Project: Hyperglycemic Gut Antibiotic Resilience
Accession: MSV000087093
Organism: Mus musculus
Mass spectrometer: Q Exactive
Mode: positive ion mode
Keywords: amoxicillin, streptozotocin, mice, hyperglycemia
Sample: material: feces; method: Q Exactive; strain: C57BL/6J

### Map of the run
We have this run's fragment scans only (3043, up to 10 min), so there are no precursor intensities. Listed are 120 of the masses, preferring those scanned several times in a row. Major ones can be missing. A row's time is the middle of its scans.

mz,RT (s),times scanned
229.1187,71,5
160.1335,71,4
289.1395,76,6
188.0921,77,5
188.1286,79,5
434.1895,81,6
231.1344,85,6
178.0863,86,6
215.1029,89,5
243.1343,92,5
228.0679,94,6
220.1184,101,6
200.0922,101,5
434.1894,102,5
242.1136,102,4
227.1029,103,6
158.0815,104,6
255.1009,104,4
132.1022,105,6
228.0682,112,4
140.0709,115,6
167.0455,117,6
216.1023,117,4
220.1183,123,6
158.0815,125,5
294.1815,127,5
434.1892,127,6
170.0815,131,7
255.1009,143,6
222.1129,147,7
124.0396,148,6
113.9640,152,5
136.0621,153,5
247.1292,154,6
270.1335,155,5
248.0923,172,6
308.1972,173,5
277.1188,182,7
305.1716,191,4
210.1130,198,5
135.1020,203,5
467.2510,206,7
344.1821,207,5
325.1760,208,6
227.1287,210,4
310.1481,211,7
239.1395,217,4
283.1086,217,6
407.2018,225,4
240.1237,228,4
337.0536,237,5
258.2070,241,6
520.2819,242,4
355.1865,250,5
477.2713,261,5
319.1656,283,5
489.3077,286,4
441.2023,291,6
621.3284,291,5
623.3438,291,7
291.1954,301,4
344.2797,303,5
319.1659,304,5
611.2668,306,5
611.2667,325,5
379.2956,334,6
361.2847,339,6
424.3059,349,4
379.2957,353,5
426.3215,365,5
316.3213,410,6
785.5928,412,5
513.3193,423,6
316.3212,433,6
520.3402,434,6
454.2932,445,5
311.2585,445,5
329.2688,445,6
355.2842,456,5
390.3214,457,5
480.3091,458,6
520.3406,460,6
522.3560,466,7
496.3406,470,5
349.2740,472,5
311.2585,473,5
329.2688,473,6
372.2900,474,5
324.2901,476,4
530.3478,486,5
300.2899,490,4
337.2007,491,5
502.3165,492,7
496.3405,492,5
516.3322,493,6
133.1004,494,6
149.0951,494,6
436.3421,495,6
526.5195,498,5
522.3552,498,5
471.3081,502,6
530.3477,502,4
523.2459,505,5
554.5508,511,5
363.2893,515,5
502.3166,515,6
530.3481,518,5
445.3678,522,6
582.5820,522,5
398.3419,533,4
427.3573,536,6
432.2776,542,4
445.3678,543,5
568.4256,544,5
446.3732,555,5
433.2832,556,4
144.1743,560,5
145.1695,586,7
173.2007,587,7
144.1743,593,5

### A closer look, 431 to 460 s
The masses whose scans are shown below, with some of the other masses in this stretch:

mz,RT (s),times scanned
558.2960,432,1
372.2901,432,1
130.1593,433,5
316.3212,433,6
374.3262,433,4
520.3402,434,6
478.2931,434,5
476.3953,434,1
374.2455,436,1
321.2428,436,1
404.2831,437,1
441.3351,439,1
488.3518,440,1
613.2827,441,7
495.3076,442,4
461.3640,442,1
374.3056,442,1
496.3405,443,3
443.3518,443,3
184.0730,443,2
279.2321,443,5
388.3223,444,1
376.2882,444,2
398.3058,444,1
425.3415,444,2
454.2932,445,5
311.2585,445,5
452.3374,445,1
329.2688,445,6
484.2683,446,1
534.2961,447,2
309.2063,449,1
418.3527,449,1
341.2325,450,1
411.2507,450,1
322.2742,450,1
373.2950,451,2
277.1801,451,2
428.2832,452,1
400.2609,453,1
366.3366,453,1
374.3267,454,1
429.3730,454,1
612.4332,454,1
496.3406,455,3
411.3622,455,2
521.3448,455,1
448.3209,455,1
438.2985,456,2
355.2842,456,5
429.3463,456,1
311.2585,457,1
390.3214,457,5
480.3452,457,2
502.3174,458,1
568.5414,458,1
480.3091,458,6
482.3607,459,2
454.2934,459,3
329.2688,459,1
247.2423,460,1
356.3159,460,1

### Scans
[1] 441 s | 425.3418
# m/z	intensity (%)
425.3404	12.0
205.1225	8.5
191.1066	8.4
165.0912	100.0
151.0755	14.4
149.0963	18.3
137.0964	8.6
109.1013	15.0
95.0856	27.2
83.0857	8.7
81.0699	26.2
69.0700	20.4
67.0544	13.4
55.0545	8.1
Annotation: Composition C29H45O2+; not identified further. Class: Prenol lipids.
Peaks:
- 425.3404 precursor
- 205.1225 C13H17O2+
- 191.1066 C12H15O2+
- 165.0912 C10H13O2+
- 151.0755 C9H11O2+
- 149.0963 C10H13O+
- 137.0964 C9H13O+
- 109.1013 C8H13+
- 95.0856 C7H11+
- 83.0857 C6H11+
- 81.0699 C6H9+
- 69.0700 C5H9+
- 67.0544 C5H7+
- 55.0545 C4H7+

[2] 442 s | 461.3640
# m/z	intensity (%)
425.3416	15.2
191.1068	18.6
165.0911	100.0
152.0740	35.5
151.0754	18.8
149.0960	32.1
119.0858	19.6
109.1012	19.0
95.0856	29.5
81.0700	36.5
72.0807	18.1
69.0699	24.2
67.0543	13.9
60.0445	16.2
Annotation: [M+H]+ of C29H48O4; a weak lead is 13'-carboxy-alpha-tocopherol, Cc1c(C)c2c(c(C)c1O)CCC(C)(CCCC(C)CCCC(C)CCCC(C)C(=O)O)O2 or something close to it.
Peaks:
- 425.3416 C29H45O2+ (loss of 2 H2O)
- 191.1068 C12H15O2+
- 165.0911 C10H13O2+
- 151.0754 C9H11O2+
- 149.0960 C10H13O+
- 119.0858 C9H11+
- 109.1012 C8H13+
- 95.0856 C7H11+
- 81.0700 C6H9+
- 69.0699 C5H9+
- 67.0543 C5H7+
Possible structures for C29H48O4 [M+H]+ (probability):
- 13'-carboxy-alpha-tocopherol, Cc1c(C)c2c(c(C)c1O)CCC(C)(CCCC(C)CCCC(C)CCCC(C)C(=O)O)O2, p=0.48
- none of these, p=0.52

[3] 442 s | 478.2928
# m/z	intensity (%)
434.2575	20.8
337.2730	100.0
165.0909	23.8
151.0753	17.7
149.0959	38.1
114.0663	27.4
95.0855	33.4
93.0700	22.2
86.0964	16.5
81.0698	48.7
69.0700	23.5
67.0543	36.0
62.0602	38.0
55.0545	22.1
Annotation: Lipid: LPE 18:2 (C23H44NO7P, [M+H]+). The chain is known only by its carbons and double bonds.
Peaks:
- 337.2730 C21H37O3+ (loss of C2H8NO4P)
- 165.0909 C10H13O2+
- 151.0753 C9H11O2+
- 149.0959 C10H13O+
- 95.0855 C7H11+
- 93.0700 C7H9+
- 81.0698 C6H9+
- 69.0700 C5H9+
- 67.0543 C5H7+
- 62.0602 C2H8NO+
- 55.0545 C4H7+

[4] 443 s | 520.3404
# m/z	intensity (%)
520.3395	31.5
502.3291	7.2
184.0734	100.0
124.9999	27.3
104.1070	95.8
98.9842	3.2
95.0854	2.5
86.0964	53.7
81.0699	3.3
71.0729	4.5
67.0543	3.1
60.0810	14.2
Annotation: Level 3: LPC 18:2 | C26H50NO7P | [M+H]+. The chain is known only by its carbons and double bonds.
Peaks:
- 520.3395 precursor
- 502.3291 C26H49NO6P+ (loss of H2O)
- 184.0734 C5H15NO4P+
- 124.9999 C2H6O4P+
- 104.1070 C5H14NO+
- 86.0964 C5H12N+
- 60.0810 C3H10N+

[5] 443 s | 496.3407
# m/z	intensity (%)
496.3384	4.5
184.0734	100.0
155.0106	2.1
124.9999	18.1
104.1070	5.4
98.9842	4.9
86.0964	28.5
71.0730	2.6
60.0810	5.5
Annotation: [M+H]+ of LPC 16:0, C24H50NO7P (rule-based lipid annotation).
Peaks:
- 496.3384 precursor
- 184.0734 C5H15NO4P+
- 124.9999 C2H6O4P+
- 104.1070 C5H14NO+
- 98.9842 H4O4P+
- 86.0964 C5H12N+
- 60.0810 C3H10N+

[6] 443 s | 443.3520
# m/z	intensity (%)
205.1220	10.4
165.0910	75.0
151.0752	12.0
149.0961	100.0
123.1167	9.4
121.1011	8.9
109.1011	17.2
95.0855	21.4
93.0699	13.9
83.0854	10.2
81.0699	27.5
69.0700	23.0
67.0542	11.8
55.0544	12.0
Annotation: Appears at about the same time as scan 2, and the two masses fit one molecule, C29H48O4, as [M+H]+ there and [M+H-H2O]+ here. The ion is then C29H47O3+.
Peaks:
- 205.1220 C13H17O2+
- 165.0910 C10H13O2+
- 151.0752 C9H11O2+
- 149.0961 C10H13O+
- 123.1167 C9H15+
- 121.1011 C9H13+
- 109.1011 C8H13+
- 95.0855 C7H11+
- 93.0699 C7H9+
- 83.0854 C6H11+
- 81.0699 C6H9+
- 69.0700 C5H9+
- 67.0542 C5H7+
- 55.0544 C4H7+
Possible structures (probability):
- 13'-carboxy-alpha-tocopherol, Cc1c(C)c2c(c(C)c1O)CCC(C)(CCCC(C)CCCC(C)CCCC(C)C(=O)O)O2 as [M+H-H2O]+, p=0.17
- CC(C)=CCCC(C)=CCCC(C)=CCCC(C)(O)CCc1c(C)c(O)c(C)c(C)c1O as [M+H]+, p=0.06
- CC(C=O)=CCCC(C)CCCC(C)CCCC1(C)CCc2c(C)c(O)c(C)c(C)c2O1 as [M+H]+ (in silico), p=0.04
- none of these, p=0.73

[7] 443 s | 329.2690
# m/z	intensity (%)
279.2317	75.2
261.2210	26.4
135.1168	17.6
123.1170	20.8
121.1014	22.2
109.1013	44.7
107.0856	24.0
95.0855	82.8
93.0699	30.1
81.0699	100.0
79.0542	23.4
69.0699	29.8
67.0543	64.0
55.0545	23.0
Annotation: Likely formula C19H36O4 ([M+H]+, ion C19H37O4+).
Peaks:
- 279.2317 C18H31O2+
- 261.2210 C18H29O+
- 135.1168 C10H15+
- 123.1170 C9H15+
- 121.1014 C9H13+
- 109.1013 C8H13+
- 107.0856 C8H11+
- 95.0855 C7H11+
- 93.0699 C7H9+
- 81.0699 C6H9+
- 79.0542 C6H7+
- 69.0699 C5H9+
- 67.0543 C5H7+
- 55.0545 C4H7+

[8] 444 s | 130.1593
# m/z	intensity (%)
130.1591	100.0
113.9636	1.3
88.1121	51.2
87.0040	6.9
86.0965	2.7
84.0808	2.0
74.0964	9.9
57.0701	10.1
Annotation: Composition C8H20N+; not identified further. Class: Organonitrogen compounds.
Peaks:
- 130.1591 precursor
- 88.1121 C5H14N+ (loss of C3H6)
- 86.0965 C5H12N+ (loss of C3H8)
- 74.0964 C4H12N+ (loss of C4H8)
- 57.0701 C4H9+ (loss of C4H11N)

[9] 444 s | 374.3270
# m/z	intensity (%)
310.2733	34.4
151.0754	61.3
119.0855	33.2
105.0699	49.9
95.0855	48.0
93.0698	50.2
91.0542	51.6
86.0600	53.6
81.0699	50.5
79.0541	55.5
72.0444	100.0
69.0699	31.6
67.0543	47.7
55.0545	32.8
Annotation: Level 4: C21H44NO4+.
Peaks:
- 310.2733 C19H36NO2+
- 151.0754 C9H11O2+
- 119.0855 C9H11+
- 105.0699 C8H9+
- 95.0855 C7H11+
- 93.0698 C7H9+
- 91.0542 C7H7+
- 86.0600 C4H8NO+
- 81.0699 C6H9+
- 79.0541 C6H7+
- 72.0444 C3H6NO+
- 69.0699 C5H9+
- 67.0543 C5H7+
- 55.0545 C4H7+

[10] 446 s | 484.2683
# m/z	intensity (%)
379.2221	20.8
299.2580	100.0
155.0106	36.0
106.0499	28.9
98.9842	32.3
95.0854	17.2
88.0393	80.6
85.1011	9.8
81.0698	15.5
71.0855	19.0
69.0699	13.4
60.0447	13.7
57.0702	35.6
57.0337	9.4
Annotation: A weak lead: LPS 15:0, C21H42NO9P, [M+H]+.
Peaks:
- 299.2580 C18H35O3+ (loss of C3H8NO6P)
- 155.0106 C3H8O5P+
- 106.0499 C3H8NO3+
- 98.9842 H4O4P+
- 95.0854 C7H11+
- 88.0393 C3H6NO2+
- 85.1011 C6H13+
- 81.0698 C6H9+
- 71.0855 C5H11+
- 69.0699 C5H9+
- 60.0447 C2H6NO+
- 57.0702 C4H9+
- 57.0337 C3H5O+

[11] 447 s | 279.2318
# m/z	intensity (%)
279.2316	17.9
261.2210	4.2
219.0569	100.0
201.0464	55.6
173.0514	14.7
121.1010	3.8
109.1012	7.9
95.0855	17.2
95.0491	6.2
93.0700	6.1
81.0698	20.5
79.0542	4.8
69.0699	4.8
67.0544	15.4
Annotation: Composition C18H31O2+; not identified further.

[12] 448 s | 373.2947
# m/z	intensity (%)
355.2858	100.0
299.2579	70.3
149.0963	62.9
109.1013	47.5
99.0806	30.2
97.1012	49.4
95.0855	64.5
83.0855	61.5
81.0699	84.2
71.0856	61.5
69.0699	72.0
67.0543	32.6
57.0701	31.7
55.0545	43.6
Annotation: Likely the lipid MG 18:1;O (C21H40O5, [M+H]+).
Peaks:
- 355.2858 C21H39O4+ (loss of H2O)
- 299.2579 C18H35O3+ (loss of C3H6O2)
- 149.0963 C10H13O+
- 109.1013 C8H13+
- 99.0806 C6H11O+
- 97.1012 C7H13+
- 95.0855 C7H11+
- 83.0855 C6H11+
- 81.0699 C6H9+
- 71.0856 C5H11+
- 69.0699 C5H9+
- 67.0543 C5H7+
- 57.0701 C4H9+
- 55.0545 C4H7+

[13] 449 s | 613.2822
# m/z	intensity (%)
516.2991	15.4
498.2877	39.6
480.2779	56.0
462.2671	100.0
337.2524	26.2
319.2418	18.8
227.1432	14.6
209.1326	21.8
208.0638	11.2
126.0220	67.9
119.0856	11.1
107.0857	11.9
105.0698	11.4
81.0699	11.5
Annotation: Composition C26H49N2O10S2+; not identified further. Class: Steroids and steroid derivatives.
Peaks:
- 516.2991 C26H46NO7S+ (loss of H3NO3S)
- 227.1432 C16H19O+
- 208.0638 C7H14NO4S+
- 126.0220 C2H8NO3S+
- 119.0856 C9H11+
- 107.0857 C8H11+
- 105.0698 C8H9+
- 81.0699 C6H9+

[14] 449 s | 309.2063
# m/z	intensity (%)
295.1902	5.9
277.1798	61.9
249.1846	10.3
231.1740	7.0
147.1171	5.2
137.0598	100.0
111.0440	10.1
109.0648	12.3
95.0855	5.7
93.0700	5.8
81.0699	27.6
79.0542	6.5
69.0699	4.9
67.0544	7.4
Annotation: Likely formula C18H28O4 ([M+H]+, ion C18H29O4+).
Peaks:
- 295.1902 C17H27O4+ (loss of CH2)
- 277.1798 C17H25O3+ (loss of CH4O)
- 249.1846 C16H25O2+ (loss of C2H4O2)
- 231.1740 C16H23O+ (loss of C2H6O3)
- 147.1171 C11H15+ (loss of C7H14O4)
- 137.0598 C8H9O2+ (loss of C10H20O2)
- 111.0440 C6H7O2+ (loss of C12H22O2)
- 109.0648 C7H9O+
- 95.0855 C7H11+
- 93.0700 C7H9+
- 81.0699 C6H9+
- 79.0542 C6H7+
- 69.0699 C5H9+
- 67.0544 C5H7+

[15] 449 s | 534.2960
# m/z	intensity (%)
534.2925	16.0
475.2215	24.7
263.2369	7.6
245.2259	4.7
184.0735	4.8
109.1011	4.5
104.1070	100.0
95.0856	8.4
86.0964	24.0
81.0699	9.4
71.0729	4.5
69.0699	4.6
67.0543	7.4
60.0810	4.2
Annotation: Appears at about the same time as scan 5, and together they fit one molecule, C24H50NO7P, as [M+H]+ there and [M+K]+ here. Likely the lipid LPC 16:0 (C24H50NO7P, [M+K]+).
Peaks:
- 534.2925 precursor
- 475.2215 C21H41KO7P+ (loss of C3H9N)
- 263.2369 C18H31O+
- 245.2259 C18H29+
- 109.1011 C8H13+
- 104.1070 C5H14NO+
- 95.0856 C7H11+
- 86.0964 C5H12N+
- 81.0699 C6H9+
- 69.0699 C5H9+
- 67.0543 C5H7+
- 60.0810 C3H10N+

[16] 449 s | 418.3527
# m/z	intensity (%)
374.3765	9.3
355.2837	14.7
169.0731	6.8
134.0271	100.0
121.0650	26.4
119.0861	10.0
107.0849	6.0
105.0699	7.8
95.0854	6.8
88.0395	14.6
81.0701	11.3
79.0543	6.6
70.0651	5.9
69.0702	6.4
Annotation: Small ions: 121.0650 C8H9O+, 119.0861 C9H11+, 107.0849 C8H11+, 105.0699 C8H9+, 95.0854 C7H11+, 88.0395 C3H6NO2+, 81.0701 C6H9+, 79.0543 C6H7+, 70.0651 C4H8N+, 69.0702 C5H9+. No formula scored well. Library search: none.

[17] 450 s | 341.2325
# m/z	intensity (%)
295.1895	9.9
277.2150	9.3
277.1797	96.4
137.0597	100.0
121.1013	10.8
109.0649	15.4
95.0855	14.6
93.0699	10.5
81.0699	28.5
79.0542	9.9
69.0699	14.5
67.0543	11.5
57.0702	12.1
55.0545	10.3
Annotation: Likely formula C19H32O5 ([M+H]+, ion C19H33O5+).
Peaks:
- 295.1895 C17H27O4+ (loss of C2H6O)
- 277.2150 C18H29O2+ (loss of CH2O2 + H2O)
- 277.1797 C17H25O3+
- 137.0597 C8H9O2+
- 121.1013 C9H13+
- 109.0649 C7H9O+
- 95.0855 C7H11+
- 93.0699 C7H9+
- 81.0699 C6H9+
- 79.0542 C6H7+
- 69.0699 C5H9+
- 67.0543 C5H7+
- 57.0702 C4H9+
- 55.0545 C4H7+

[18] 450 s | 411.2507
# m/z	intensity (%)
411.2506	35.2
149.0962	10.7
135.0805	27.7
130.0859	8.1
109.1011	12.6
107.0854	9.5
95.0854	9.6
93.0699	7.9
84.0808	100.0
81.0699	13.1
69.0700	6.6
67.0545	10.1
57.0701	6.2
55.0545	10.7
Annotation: Elutes with scan 12, and the two masses fit one molecule, C21H40O5, as [M+H]+ there and [M+K]+ here. Going by this scan only: Small ions: 149.0962 C10H13O+, 135.0805 C9H11O+, 109.1011 C8H13+, 107.0854 C8H11+, 95.0854 C7H11+, 93.0699 C7H9+, 84.0808 C5H10N+, 81.0699 C6H9+, 69.0700 C5H9+, 67.0545 C5H7+, 57.0701 C4H9+, 55.0545 C4H7+. Often a marker: 84.0808 (lysine or pipecolate immonium); isomers are possible. Ranked ion formulas (unconfirmed): C21H35N2O6+, score 0.08. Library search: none.

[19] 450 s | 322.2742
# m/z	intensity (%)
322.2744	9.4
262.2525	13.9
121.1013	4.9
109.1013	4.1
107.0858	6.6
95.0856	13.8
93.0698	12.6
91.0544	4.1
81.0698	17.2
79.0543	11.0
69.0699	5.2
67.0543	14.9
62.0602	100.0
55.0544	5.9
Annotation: A weak lead: NAE 18:3, C20H35NO2, [M+H]+.
Peaks:
- 322.2744 precursor
- 262.2525 C18H32N+ (loss of C2H4O2)
- 121.1013 C9H13+
- 109.1013 C8H13+
- 107.0858 C8H11+
- 95.0856 C7H11+
- 93.0698 C7H9+
- 91.0544 C7H7+
- 81.0698 C6H9+
- 79.0543 C6H7+
- 69.0699 C5H9+
- 67.0543 C5H7+
- 62.0602 C2H8NO+
- 55.0544 C4H7+

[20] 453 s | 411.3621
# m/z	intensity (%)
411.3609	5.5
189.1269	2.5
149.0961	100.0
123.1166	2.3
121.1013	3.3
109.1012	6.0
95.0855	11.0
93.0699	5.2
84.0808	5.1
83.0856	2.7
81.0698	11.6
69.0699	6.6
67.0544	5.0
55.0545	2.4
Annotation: Likely formula C29H46O ([M+H]+, ion C29H47O+). Class: Prenol lipids.
Peaks:
- 411.3609 precursor
- 149.0961 C10H13O+
- 109.1012 C8H13+
- 95.0855 C7H11+
- 93.0699 C7H9+
- 81.0698 C6H9+
- 69.0699 C5H9+
- 67.0544 C5H7+
Possible structures for C29H46O [M+H]+ (probability):
- CC(C)=CCCC(C)CCCC(C)=CCCC1(C)CCc2cc(C)c(C)c(C)c2O1, p=0.13
- CC(C)=CCCC(C)=CCCC(C)CCCC1(C)CCc2c(C)cc(C)c(C)c2O1 (in silico), p=0.07
- none of these, p=0.80

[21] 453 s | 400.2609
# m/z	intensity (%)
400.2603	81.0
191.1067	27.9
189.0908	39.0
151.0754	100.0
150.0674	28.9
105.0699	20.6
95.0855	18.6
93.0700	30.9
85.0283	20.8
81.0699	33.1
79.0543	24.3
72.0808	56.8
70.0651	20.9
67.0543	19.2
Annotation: Ranked ion formulas (unconfirmed): C21H39NO4P+, score 0.58; C23H34N3O3+, score 0.40. Top candidate: [M+H]+ of C21H38NO4P. Assuming C21H39NO4P+: fragment formulas: 105.0699 C8H9+, 95.0855 C7H11+, 93.0700 C7H9+, 81.0699 C6H9+, 79.0543 C6H7+, 72.0808 C4H10N+, 70.0651 C4H8N+, 67.0543 C5H7+. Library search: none.

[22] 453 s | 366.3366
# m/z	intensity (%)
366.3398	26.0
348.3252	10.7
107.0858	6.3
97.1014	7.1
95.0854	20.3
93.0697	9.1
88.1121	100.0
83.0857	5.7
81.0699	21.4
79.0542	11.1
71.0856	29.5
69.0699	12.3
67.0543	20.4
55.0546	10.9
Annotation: Likely formula C23H43NO2 ([M+H]+, ion C23H44NO2+).
Peaks:
- 366.3398 precursor
- 348.3252 C23H42NO+ (loss of H2O)
- 107.0858 C8H11+
- 97.1014 C7H13+
- 95.0854 C7H11+
- 93.0697 C7H9+
- 88.1121 C5H14N+
- 83.0857 C6H11+
- 81.0699 C6H9+
- 79.0542 C6H7+
- 71.0856 C5H11+
- 69.0699 C5H9+
- 67.0543 C5H7+
- 55.0546 C4H7+
Possible structures for C23H43NO2 [M+H]+ (probability):
- N-pentyl-11-[(2S,3R)-3-pentyloxiran-2-yl]undec-9-enamide, CCCCCNC(=O)CCCCCCCC=CCC1OC1CCCCC, p=0.23
- none of these, p=0.77

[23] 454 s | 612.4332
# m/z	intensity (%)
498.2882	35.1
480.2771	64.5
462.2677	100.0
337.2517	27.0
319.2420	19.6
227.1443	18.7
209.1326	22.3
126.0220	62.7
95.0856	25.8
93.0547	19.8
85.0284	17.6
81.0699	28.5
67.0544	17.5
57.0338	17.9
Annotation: Small ions: 95.0856 C7H11+, 93.0547 C3H9O3+, 85.0284 C4H5O2+, 81.0699 C6H9+, 67.0544 C5H7+, 57.0338 C3H5O+. No formula scored well. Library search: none.

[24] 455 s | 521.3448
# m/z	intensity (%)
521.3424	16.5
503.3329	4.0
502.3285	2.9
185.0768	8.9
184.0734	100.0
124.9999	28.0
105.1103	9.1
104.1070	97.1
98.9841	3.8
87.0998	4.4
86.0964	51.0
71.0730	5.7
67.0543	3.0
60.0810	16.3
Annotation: Likely formula C26H50NO7P ([M+H]+, ion C26H51NO7P+). The selected precursor is its M+1 isotope peak.

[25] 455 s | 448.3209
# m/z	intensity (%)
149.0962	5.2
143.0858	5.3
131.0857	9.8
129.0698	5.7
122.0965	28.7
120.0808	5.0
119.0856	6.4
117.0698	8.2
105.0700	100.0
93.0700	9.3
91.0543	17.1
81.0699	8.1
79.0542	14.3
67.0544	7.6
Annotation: Likely formula C30H41NO2 ([M+H]+, ion C30H42NO2+). Class: Fatty Acyls.
Peaks:
- 149.0962 C10H13O+
- 143.0858 C11H11+
- 131.0857 C10H11+
- 129.0698 C10H9+
- 122.0965 C8H12N+
- 120.0808 C8H10N+
- 119.0856 C9H11+
- 117.0698 C9H9+
- 105.0700 C8H9+
- 93.0700 C7H9+
- 91.0543 C7H7+
- 81.0699 C6H9+
- 79.0542 C6H7+
- 67.0544 C5H7+

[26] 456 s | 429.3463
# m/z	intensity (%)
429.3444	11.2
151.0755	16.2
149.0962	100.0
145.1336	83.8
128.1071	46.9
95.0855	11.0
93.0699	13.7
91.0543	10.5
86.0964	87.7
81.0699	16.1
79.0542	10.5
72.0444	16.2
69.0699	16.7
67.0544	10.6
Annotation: Small ions: 149.0962 C10H13O+, 145.1336 C7H17N2O+, 128.1071 C7H14NO+, 95.0855 C7H11+, 93.0699 C7H9+, 91.0543 C7H7+, 86.0964 C5H12N+, 81.0699 C6H9+, 79.0542 C6H7+, 72.0444 C3H6NO+, 69.0699 C5H9+, 67.0544 C5H7+. Often a marker: 86.0964 (leucine or isoleucine immonium); isomers are possible. Ranked ion formulas (unconfirmed): C27H45N2O2+, score 0.24. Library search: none. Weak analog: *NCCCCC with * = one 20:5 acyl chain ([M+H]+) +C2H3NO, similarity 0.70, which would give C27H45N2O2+.

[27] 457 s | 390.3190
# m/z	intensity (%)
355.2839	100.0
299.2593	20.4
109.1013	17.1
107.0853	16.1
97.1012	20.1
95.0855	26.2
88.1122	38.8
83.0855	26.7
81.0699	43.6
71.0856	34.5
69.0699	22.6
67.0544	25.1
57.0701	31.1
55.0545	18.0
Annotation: Small ions: 109.1013 C8H13+, 107.0853 C8H11+, 97.1012 C7H13+, 95.0855 C7H11+, 88.1122 C5H14N+, 83.0855 C6H11+, 81.0699 C6H9+, 71.0856 C5H11+, 69.0699 C5H9+, 67.0544 C5H7+, 57.0701 C4H9+, 55.0545 C4H7+. No formula scored well. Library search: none.

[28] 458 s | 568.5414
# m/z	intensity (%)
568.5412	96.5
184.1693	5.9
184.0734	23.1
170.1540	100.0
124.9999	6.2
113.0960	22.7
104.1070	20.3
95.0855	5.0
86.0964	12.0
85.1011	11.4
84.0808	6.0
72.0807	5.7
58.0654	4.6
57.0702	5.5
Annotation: Small ions: 170.1540 C10H20NO+, 113.0960 C7H13O+, 104.1070 C5H14NO+, 95.0855 C7H11+, 86.0964 C5H12N+, 85.1011 C6H13+, 84.0808 C5H10N+, 72.0807 C4H10N+, 57.0702 C4H9+. Often a marker: 104.1070 (choline); isomers are possible. Ranked ion formulas (unconfirmed): C34H70N3O3+, score 0.13. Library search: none.

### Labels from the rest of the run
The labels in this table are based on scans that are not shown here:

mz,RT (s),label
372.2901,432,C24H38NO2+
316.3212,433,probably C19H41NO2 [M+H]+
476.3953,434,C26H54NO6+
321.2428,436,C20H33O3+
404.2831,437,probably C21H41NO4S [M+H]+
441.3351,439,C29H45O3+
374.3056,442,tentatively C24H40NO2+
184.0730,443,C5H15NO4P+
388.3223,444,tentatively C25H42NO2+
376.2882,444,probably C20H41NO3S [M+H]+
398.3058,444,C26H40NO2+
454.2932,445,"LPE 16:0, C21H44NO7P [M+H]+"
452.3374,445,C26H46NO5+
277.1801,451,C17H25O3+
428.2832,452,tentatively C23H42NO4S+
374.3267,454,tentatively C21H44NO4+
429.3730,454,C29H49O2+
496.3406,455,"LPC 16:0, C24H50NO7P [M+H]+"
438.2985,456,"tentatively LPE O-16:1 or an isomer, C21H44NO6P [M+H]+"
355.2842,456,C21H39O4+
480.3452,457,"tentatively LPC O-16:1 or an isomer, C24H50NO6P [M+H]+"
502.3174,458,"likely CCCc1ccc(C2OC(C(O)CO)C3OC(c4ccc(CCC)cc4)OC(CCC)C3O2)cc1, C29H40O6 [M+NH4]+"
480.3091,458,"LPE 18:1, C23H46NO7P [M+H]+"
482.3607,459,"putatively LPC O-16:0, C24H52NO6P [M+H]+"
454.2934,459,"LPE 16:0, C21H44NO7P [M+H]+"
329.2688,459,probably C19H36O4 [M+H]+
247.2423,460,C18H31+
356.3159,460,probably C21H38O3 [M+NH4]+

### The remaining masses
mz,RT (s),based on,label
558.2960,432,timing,probably [M+K]+ of the molecule that gives 520.3402 (LPC 18:2)
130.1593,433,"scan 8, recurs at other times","C8H20N+ (perhaps background, or a peak's tail)"
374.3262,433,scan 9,C21H44NO4+
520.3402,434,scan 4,"LPC 18:2, C26H50NO7P [M+H]+"
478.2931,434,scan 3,"LPE 18:2, C23H44NO7P [M+H]+"
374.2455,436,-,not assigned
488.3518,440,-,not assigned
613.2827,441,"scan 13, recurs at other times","C26H49N2O10S2+ (perhaps background, or a peak's tail)"
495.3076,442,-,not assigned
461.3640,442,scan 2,"tentatively 13'-carboxy-alpha-tocopherol or an isomer, C29H48O4 [M+H]+"
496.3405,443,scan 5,"LPC 16:0, C24H50NO7P [M+H]+"
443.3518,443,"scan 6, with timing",probably [M+H-H2O]+ of the molecule that gives 461.3640 (tentatively 13'-carboxy-alpha-tocopherol or an isomer)
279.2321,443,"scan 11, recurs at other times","probably C18H31O2+ (perhaps background, or a peak's tail)"
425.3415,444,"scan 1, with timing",probably [M+H-2H2O]+ of the molecule that gives 461.3640 (tentatively 13'-carboxy-alpha-tocopherol or an isomer)
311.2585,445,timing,probably [M+H-H2O]+ of the molecule that gives 329.2688 (C19H36O4)
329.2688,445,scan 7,probably C19H36O4 [M+H]+
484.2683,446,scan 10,"tentatively LPS 15:0, C21H42NO9P [M+H]+"
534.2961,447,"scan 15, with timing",probably [M+K]+ of the molecule that gives 496.3405 (LPC 16:0)
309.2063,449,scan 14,probably C18H28O4 [M+H]+
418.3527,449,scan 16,not assigned
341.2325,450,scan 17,probably C19H32O5 [M+H]+
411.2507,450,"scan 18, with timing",probably [M+K]+ of the molecule that gives 373.2950 (likely MG 18:1;O)
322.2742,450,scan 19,"tentatively NAE 18:3, C20H35NO2 [M+H]+"
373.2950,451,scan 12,"likely MG 18:1;O, C21H40O5 [M+H]+"
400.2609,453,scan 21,not assigned
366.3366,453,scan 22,probably C23H43NO2 [M+H]+
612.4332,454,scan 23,not assigned
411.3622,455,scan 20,probably C29H46O [M+H]+
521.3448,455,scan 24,perhaps an isotope peak of C26H51NO7P+
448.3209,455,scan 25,probably C30H41NO2 [M+H]+
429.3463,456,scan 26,not assigned
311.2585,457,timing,probably [M+H-H2O]+ of the molecule that gives 329.2688 (C19H36O4)
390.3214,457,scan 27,not assigned
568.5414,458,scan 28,not assigned

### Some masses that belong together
- At 434 s, 2 masses probably come from one molecule, LPC 18:2 (C26H50NO7P): 520.3402 [M+H]+ and 558.2960 [M+K]+.
- At 442 s, 3 masses probably come from one molecule, tentatively 13'-carboxy-alpha-tocopherol or an isomer (C29H48O4): 461.3640 [M+H]+, 443.3518 [M+H-H2O]+ and 425.3415 [M+H-2H2O]+.
- At 443 s, 2 masses probably come from one molecule, LPC 16:0 (C24H50NO7P): 496.3405 [M+H]+ and 534.2961 [M+K]+.
- At 445 s, 2 masses probably come from one molecule, C19H36O4: 329.2688 [M+H]+ and 311.2585 [M+H-H2O]+.
- At 451 s, 2 masses probably come from one molecule, likely MG 18:1;O (C21H40O5): 373.2950 [M+H]+ and 411.2507 [M+K]+.
- At 459 s, 2 masses probably come from one molecule, C19H36O4: 329.2688 [M+H]+ and 311.2585 [M+H-H2O]+.